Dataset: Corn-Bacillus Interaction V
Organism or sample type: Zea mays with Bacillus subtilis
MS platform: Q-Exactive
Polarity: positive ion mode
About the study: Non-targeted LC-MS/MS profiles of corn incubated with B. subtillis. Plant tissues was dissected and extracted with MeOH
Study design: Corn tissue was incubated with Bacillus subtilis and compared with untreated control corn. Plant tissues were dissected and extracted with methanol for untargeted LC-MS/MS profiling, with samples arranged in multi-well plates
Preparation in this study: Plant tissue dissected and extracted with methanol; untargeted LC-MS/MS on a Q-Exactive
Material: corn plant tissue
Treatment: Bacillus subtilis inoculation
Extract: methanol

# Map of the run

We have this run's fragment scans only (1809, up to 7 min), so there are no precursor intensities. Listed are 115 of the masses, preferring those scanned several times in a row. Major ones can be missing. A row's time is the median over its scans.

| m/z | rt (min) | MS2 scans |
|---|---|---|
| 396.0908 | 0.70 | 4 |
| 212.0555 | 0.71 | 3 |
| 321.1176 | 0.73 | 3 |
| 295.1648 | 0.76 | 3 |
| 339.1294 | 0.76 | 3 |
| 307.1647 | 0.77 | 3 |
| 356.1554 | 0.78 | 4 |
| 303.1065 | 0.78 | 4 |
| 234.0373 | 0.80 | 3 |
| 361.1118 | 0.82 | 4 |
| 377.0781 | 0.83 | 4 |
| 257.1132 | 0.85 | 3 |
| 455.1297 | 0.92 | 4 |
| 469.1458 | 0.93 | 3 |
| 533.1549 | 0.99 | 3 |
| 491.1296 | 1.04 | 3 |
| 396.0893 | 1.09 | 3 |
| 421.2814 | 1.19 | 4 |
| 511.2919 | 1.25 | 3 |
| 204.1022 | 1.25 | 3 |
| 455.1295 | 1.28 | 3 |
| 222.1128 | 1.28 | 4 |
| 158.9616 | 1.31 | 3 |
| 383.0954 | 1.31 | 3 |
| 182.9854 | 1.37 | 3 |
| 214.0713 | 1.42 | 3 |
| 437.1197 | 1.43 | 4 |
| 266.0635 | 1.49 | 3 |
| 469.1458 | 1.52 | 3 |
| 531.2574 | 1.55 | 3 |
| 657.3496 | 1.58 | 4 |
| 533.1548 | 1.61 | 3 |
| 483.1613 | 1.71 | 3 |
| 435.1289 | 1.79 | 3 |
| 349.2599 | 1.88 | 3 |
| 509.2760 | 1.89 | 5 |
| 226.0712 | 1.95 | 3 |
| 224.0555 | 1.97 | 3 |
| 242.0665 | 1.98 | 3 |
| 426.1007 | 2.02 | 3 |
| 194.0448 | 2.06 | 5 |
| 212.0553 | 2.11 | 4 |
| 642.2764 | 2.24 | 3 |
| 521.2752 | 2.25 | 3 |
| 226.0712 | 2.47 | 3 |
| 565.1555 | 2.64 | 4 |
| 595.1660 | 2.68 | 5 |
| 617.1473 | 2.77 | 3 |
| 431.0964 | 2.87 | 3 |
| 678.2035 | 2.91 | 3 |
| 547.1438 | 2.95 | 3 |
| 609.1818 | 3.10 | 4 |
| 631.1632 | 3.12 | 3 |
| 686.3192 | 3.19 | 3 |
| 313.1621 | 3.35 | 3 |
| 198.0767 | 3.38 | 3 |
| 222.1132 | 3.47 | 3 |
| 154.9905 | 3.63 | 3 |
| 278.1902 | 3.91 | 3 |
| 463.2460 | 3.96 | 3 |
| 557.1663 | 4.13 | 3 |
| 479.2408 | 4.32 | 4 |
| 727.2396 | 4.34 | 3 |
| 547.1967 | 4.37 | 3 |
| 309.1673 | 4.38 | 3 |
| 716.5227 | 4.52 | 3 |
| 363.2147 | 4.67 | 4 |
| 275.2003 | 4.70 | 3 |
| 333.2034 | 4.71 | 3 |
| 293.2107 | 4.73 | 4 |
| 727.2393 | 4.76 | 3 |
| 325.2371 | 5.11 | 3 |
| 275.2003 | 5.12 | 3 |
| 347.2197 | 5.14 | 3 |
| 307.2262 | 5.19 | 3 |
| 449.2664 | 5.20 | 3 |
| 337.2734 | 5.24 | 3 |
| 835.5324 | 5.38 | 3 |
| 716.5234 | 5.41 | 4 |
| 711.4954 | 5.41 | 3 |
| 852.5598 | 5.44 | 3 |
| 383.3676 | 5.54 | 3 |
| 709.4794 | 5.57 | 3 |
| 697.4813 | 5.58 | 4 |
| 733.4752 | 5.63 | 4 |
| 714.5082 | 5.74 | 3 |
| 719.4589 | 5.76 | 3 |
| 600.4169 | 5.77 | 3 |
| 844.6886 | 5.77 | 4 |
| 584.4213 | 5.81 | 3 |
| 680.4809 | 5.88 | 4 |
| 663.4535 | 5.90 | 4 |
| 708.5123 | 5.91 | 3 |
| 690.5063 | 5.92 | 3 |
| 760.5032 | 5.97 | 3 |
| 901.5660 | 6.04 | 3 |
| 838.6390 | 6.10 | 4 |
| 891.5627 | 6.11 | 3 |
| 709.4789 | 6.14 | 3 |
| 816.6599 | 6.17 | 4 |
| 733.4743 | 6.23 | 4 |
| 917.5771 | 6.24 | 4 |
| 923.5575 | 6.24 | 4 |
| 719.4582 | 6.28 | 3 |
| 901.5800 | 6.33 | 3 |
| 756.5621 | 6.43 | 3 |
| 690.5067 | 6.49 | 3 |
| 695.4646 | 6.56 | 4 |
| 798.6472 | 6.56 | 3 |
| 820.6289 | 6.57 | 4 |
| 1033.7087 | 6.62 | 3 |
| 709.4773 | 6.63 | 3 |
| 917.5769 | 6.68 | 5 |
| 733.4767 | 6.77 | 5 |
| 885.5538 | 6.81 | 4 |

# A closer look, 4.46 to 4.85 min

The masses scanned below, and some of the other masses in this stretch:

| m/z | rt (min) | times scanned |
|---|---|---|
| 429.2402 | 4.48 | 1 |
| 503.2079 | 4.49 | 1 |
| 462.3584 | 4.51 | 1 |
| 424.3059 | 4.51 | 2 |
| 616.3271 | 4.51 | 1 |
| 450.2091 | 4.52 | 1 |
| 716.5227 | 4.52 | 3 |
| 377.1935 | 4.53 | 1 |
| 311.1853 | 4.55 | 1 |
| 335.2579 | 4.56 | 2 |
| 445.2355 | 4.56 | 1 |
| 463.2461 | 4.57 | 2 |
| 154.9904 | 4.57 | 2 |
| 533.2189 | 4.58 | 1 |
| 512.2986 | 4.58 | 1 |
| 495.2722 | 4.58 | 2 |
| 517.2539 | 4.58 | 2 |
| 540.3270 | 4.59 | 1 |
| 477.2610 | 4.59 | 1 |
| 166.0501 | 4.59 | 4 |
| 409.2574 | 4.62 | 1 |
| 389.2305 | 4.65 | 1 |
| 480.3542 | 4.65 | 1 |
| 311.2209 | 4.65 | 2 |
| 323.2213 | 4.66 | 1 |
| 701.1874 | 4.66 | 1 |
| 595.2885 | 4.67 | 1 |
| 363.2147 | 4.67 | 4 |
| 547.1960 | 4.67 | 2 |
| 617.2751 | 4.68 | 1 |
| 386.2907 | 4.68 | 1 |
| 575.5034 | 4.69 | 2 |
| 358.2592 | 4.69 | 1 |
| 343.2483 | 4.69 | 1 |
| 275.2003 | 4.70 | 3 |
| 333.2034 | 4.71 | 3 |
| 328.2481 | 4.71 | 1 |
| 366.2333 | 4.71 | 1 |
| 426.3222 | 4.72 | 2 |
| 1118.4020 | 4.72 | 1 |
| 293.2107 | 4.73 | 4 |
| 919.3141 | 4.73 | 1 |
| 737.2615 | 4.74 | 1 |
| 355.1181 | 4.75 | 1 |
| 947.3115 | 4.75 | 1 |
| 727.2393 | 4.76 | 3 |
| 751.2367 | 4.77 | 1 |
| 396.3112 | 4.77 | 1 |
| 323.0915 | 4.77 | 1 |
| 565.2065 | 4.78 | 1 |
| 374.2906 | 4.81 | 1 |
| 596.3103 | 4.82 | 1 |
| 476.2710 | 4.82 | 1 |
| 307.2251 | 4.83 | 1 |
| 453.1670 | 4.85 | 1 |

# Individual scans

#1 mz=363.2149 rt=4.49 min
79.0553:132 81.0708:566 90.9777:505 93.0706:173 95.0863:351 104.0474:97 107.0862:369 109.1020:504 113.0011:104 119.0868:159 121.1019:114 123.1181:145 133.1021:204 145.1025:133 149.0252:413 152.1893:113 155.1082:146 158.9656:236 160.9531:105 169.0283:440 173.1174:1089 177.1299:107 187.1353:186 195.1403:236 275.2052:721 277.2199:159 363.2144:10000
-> Ion formula probably C19H32NaO5+. A better scan would help confirm this.

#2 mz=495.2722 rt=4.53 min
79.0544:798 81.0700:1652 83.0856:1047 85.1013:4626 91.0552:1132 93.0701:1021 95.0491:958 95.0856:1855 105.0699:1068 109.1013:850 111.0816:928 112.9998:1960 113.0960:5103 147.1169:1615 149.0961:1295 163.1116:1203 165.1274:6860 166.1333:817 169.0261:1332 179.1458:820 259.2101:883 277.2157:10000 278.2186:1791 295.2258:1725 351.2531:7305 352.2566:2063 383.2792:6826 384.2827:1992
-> Fragments with one fitting formula: 147.1169 C11H15+, 109.1013 C8H13+, 105.0699 C8H9+, 95.0856 C7H11+, 93.0701 C7H9+, 85.1013 C6H13+, 83.0856 C6H11+, 81.0700 C6H9+, 79.0544 C6H7+.

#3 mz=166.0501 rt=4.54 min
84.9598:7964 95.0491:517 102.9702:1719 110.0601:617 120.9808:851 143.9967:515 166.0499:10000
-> Reads as calcium adduct ion (CaC2H12N3O3+). Estimated probability 0.59.

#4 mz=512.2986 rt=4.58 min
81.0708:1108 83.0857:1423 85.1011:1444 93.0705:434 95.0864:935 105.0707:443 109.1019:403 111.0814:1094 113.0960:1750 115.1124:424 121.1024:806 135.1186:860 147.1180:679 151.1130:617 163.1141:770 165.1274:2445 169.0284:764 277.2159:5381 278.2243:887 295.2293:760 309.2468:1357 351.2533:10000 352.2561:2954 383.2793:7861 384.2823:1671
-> Fragments with one fitting formula: 95.0864 C7H11+, 85.1011 C6H13+, 83.0857 C6H11+, 81.0708 C6H9+.

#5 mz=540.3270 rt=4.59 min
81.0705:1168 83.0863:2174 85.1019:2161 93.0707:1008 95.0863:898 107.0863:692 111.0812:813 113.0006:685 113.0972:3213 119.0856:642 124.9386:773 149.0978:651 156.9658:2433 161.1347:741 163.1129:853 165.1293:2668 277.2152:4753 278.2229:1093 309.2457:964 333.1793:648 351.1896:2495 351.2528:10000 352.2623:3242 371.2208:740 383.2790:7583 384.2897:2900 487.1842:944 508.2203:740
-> Fragments with one fitting formula: 119.0856 C9H11+, 111.0812 C7H11O+, 107.0863 C8H11+, 95.0863 C7H11+, 93.0707 C7H9+, 85.1019 C6H13+, 83.0863 C6H11+, 81.0705 C6H9+.

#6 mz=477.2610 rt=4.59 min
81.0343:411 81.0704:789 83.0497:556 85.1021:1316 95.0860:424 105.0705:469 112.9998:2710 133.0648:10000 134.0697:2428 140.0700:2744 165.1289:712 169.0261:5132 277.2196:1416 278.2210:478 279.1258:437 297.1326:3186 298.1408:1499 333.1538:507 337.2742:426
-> Fragments with one fitting formula: 85.1021 C6H13+, 83.0497 C5H7O+, 81.0704 C6H9+.

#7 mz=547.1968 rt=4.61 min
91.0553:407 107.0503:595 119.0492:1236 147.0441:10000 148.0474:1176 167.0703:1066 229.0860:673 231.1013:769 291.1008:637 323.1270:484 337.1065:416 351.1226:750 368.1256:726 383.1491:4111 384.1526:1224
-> Likely formula C31H30O9 ([M+H]+, ion C31H31O9+). Estimated probability 0.75.
Peak assignments:
- 383.1491 C22H23O6+
- 351.1226 C21H19O5+
- 337.1065 C20H17O5+
- 323.1270 C20H19O4+
- 291.1008 C19H15O3+
- 231.1013 C14H15O3+
- 229.0860 C14H13O3+
- 167.0703 C9H11O3+
- 147.0441 C9H7O2+
- 119.0492 C8H7O+

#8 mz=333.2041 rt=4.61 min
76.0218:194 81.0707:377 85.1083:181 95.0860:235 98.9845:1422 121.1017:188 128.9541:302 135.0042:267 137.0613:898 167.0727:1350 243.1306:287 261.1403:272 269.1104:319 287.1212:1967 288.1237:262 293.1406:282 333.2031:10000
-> Ion formula probably C18H30NaO4+. A better scan would help confirm this.

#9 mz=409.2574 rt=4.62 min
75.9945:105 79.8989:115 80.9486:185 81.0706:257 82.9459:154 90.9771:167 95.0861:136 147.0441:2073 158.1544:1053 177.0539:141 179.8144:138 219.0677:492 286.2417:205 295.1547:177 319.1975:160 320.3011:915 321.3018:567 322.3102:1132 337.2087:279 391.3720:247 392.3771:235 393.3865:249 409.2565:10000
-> Ion formula probably C23H37O6+. A better scan would help confirm this.

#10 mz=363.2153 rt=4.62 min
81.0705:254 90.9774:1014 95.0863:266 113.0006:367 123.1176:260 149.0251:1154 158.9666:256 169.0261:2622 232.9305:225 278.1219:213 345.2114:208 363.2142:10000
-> Ion formula probably C19H32NaO5+. A better scan would help confirm this. Estimated probability 0.87.
Chance of each structure for C19H32O5 [M+Na]+:
- CCC(C)COCCOCCOCCOCCOc1ccccc1 (0.11)
- none of these (0.89)
Peak assignments:
- 363.2142 C19H32NaO5+ (precursor)
- 123.1176 C9H15+
- 95.0863 C7H11+
- 81.0705 C6H9+

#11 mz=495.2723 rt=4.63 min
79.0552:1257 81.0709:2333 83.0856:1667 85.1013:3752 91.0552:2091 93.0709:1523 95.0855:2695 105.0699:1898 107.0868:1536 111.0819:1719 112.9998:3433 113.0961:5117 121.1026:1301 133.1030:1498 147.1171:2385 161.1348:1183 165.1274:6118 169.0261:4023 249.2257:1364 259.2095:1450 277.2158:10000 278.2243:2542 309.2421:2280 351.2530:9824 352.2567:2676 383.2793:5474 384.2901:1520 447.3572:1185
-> Fragments with one fitting formula: 147.1171 C11H15+, 105.0699 C8H9+, 95.0855 C7H11+, 85.1013 C6H13+, 83.0856 C6H11+.

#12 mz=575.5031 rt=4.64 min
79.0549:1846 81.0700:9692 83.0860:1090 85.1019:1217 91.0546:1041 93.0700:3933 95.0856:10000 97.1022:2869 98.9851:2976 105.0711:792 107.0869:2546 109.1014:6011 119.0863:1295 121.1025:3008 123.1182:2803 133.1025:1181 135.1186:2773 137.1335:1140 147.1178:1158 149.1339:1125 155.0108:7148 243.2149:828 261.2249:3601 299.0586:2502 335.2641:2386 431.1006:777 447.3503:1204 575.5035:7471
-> Ion formula probably C37H67O4+. This spectrum alone may not be enough to confirm it. Estimated probability 0.64.
Peak assignments:
- 575.5035 C37H67O4+ (precursor)
- 147.1178 C11H15+
- 137.1335 C10H17+
- 119.0863 C9H11+
- 109.1014 C8H13+
- 97.1022 C7H13+
- 95.0856 C7H11+
- 93.0700 C7H9+
- 91.0546 C7H7+
- 85.1019 C6H13+
- 83.0860 C6H11+
- 81.0700 C6H9+
- 79.0549 C6H7+

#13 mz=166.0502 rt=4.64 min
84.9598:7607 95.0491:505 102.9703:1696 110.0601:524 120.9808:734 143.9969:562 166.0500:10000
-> Reads as calcium adduct ion (CaC2H12N3O3+). Estimated probability 0.59.

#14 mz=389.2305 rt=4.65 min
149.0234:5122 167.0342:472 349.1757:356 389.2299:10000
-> Ion formula probably C21H34NaO5+. This ion alone may not settle the call. Estimated probability 0.69.
Peak assignments:
- 389.2299 C21H34NaO5+ (precursor)
- 167.0342 C8H7O4+
- 149.0234 C8H5O3+

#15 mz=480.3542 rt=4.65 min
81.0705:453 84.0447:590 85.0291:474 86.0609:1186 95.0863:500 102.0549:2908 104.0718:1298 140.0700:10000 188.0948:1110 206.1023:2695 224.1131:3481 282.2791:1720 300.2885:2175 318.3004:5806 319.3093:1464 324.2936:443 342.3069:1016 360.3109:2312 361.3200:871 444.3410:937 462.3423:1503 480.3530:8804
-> Likely formula C24H49NO8 ([M+H]+, ion C24H50NO8+). A better scan would help confirm this. Estimated probability 0.90.
Peak assignments:
- 480.3530 C24H50NO8+ (precursor)
- 462.3423 C24H48NO7+
- 360.3109 C20H42NO4+
- 318.3004 C18H40NO3+
- 300.2885 C18H38NO2+
- 282.2791 C18H36NO+
- 224.1131 C8H18NO6+
- 206.1023 C8H16NO5+
- 140.0700 C7H10NO2+
- 102.0549 C4H8NO2+
- 95.0863 C7H11+
- 86.0609 C4H8NO+
- 85.0291 C4H5O2+
- 84.0447 C4H6NO+
- 81.0705 C6H9+

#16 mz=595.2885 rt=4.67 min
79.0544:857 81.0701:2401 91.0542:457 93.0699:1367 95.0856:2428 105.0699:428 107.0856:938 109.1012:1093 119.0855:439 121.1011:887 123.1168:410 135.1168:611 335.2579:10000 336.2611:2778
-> Likely the lipid LPI 18:3 (C27H47O12P, [M+H]+). Estimated probability 0.73.
Peak assignments:
- 335.2579 C21H35O3+
- 135.1168 C10H15+
- 123.1168 C9H15+
- 121.1011 C9H13+
- 119.0855 C9H11+
- 109.1012 C8H13+
- 107.0856 C8H11+
- 105.0699 C8H9+
- 95.0856 C7H11+
- 93.0699 C7H9+
- 91.0542 C7H7+
- 81.0701 C6H9+
- 79.0544 C6H7+

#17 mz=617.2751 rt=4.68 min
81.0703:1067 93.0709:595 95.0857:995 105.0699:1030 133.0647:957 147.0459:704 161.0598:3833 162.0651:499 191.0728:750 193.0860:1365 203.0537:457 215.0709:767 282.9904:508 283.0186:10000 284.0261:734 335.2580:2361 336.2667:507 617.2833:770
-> Fragments with one fitting formula: 105.0699 C8H9+, 95.0857 C7H11+, 81.0703 C6H9+.

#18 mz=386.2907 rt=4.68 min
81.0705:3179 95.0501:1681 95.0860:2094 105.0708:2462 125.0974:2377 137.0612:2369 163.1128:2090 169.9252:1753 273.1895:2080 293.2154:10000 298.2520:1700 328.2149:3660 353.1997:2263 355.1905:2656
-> Ion formula probably C21H40NO5+. A better scan would help confirm this. Some main peaks are unassigned, so the spectrum may be mixed.

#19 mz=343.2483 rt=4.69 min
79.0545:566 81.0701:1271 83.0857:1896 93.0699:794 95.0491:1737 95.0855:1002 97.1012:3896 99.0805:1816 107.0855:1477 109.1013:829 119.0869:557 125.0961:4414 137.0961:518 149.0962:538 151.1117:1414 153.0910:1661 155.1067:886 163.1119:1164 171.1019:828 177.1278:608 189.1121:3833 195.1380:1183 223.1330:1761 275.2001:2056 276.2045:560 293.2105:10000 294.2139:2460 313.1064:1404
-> A weak lead: FA 18:2;O3 methyl ester, C19H34O5, [M+H]+. Estimated probability 0.51.
Peak assignments:
- 293.2105 C18H29O3+
- 275.2001 C18H27O2+
- 195.1380 C12H19O2+
- 189.1121 C9H17O4+
- 177.1278 C12H17O+
- 171.1019 C9H15O3+
- 163.1119 C11H15O+
- 155.1067 C9H15O2+
- 153.0910 C9H13O2+
- 151.1117 C10H15O+
- 149.0962 C10H13O+
- 137.0961 C9H13O+
- 125.0961 C8H13O+
- 109.1013 C8H13+
- 107.0855 C8H11+
- 99.0805 C6H11O+
- 97.1012 C7H13+
- 95.0855 C7H11+
- 95.0491 C6H7O+
- 93.0699 C7H9+
- 83.0857 C6H11+
- 81.0701 C6H9+
- 79.0545 C6H7+

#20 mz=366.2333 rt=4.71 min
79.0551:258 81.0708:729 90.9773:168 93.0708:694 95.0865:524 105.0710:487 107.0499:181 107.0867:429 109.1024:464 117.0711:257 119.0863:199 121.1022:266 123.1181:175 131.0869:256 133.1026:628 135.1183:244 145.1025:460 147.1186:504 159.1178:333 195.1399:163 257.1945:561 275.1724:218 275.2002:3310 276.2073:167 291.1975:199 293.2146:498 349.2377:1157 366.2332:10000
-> Fragments with one fitting formula: 159.1178 C12H15+, 119.0863 C9H11+, 107.0499 C7H7O+, 93.0708 C7H9+, 81.0708 C6H9+, 79.0551 C6H7+.

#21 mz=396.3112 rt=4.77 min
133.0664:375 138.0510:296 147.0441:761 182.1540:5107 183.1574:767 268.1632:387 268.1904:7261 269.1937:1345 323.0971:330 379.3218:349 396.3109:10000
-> Formula candidates: C23H42NO4+, score 0.81. Under C23H42NO4+: assigned product ions: 268.1904 C15H26NO3+, 182.1540 C11H20NO+, 147.0441 C9H7O2+.

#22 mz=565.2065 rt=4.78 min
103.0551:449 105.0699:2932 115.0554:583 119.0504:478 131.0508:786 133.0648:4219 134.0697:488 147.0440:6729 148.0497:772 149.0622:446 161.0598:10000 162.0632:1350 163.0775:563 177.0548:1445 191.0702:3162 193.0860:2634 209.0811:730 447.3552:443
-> Ion formula probably C31H33O10+. Estimated probability 0.82.
Chance of each structure:
- COc1cc(C(O)C(C)Oc2c(OC)cc(C=CCOC(=O)C=Cc3ccc(O)cc3)cc2OC)cc2c1OCO2 as [M+H]+ (in silico) (0.08)
- COc1cc(C(O)C(COC(=O)C=Cc2ccc(O)cc2)Oc2c(OC)cc(C=CCO)cc2OC)cc(OC)c1O as [M+H-H2O]+ (in silico) (0.03)
- none of these (0.89)
Peak assignments:
- 209.0811 C11H13O4+
- 193.0860 C11H13O3+
- 191.0702 C11H11O3+
- 177.0548 C10H9O3+
- 161.0598 C10H9O2+
- 147.0440 C9H7O2+
- 133.0648 C9H9O+
- 105.0699 C8H9+
- 103.0551 C8H7+

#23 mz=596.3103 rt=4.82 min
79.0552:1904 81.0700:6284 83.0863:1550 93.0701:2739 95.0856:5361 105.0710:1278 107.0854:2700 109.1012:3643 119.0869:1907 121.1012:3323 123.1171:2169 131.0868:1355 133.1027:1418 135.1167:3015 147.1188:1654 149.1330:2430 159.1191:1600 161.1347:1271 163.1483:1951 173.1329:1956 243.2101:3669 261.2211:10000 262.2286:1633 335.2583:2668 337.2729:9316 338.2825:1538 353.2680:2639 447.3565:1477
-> A weak lead: SQMG 18:3, C27H46O11S, [M+NH4]+. Estimated probability 0.54.
Peak assignments:
- 353.2680 C21H37O4+
- 338.2825 C24H36N+
- 337.2729 C21H37O3+
- 335.2583 C21H35O3+
- 262.2286 C18H30O+•
- 261.2211 C18H29O+
- 243.2101 C18H27+
- 173.1329 C13H17+
- 163.1483 C12H19+
- 149.1330 C11H17+
- 135.1167 C10H15+
- 123.1171 C9H15+
- 121.1012 C9H13+
- 109.1012 C8H13+
- 107.0854 C8H11+
- 95.0856 C7H11+
- 93.0701 C7H9+
- 83.0863 C6H11+
- 81.0700 C6H9+
- 79.0552 C6H7+

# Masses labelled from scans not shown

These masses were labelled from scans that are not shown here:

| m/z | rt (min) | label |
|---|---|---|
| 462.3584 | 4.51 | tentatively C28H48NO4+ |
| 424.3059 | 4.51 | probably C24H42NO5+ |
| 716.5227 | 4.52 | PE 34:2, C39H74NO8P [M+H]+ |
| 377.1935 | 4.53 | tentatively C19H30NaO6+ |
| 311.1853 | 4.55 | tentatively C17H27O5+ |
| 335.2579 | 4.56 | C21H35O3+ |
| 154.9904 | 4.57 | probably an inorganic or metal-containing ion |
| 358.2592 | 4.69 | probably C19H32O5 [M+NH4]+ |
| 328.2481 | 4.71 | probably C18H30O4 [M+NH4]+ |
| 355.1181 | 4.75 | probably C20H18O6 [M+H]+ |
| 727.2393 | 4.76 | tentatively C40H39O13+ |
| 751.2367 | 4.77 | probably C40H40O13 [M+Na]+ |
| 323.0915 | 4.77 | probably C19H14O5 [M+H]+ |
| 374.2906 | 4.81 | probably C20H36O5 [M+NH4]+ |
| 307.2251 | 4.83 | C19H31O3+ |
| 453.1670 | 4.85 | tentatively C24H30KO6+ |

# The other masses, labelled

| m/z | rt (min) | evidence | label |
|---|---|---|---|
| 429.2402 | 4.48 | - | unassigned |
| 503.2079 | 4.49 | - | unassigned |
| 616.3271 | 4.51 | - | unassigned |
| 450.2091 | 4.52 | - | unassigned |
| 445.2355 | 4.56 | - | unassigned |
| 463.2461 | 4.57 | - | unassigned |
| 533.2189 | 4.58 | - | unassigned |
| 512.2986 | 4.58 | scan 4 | unassigned |
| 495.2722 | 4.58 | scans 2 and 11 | unassigned |
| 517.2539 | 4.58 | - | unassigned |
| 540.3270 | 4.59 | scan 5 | unassigned |
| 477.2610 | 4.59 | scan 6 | unassigned |
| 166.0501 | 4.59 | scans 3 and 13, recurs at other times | probably a calcium adduct ion (perhaps background, or a peak's tail) |
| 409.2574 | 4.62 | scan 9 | tentatively C23H37O6+ |
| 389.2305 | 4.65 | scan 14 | tentatively C21H34NaO5+ |
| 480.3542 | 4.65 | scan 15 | probably C24H49NO8 [M+H]+ |
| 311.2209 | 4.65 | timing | probably [M+H]+ of the molecule that gives 328.2481 (C18H30O4) |
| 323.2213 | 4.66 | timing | probably [M+H-H2O]+ of the molecule that gives 358.2592 (C19H32O5) |
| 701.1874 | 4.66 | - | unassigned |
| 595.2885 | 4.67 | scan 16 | likely LPI 18:3, C27H47O12P [M+H]+ |
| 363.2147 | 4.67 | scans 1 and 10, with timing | probably [M+Na]+ of the molecule that gives 358.2592 (C19H32O5) |
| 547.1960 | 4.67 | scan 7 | probably C31H30O9 [M+H]+ |
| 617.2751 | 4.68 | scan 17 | unassigned |
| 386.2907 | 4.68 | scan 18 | tentatively C21H40NO5+ (the spectrum may be mixed) |
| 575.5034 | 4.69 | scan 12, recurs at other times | tentatively C37H67O4+ (perhaps background, or a peak's tail) |
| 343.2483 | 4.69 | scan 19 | tentatively FA 18:2;O3 methyl ester, C19H34O5 [M+H]+ |
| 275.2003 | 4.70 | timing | probably [M+H-2H2O]+ of the molecule that gives 328.2481 (C18H30O4) |
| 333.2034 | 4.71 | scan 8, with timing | probably [M+Na]+ of the molecule that gives 328.2481 (C18H30O4) |
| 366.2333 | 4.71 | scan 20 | unassigned |
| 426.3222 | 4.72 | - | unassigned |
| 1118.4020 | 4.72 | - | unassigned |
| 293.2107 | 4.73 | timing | probably [M+H-H2O]+ of the molecule that gives 328.2481 (C18H30O4) |
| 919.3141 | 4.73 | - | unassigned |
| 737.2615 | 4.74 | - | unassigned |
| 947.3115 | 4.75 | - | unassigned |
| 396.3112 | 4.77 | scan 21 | unassigned |
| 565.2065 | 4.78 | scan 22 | tentatively C31H33O10+ |
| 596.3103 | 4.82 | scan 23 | tentatively SQMG 18:3, C27H46O11S [M+NH4]+ |
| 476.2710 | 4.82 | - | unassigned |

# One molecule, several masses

- At 4.69 min, 3 masses probably come from one molecule, C19H32O5: 358.2592 [M+NH4]+, 363.2147 [M+Na]+ and 323.2213 [M+H-H2O]+.
- At 4.71 min, 5 masses probably come from one molecule, C18H30O4: 328.2481 [M+NH4]+, 311.2209 [M+H]+, 333.2034 [M+Na]+, 293.2107 [M+H-H2O]+ and 275.2003 [M+H-2H2O]+.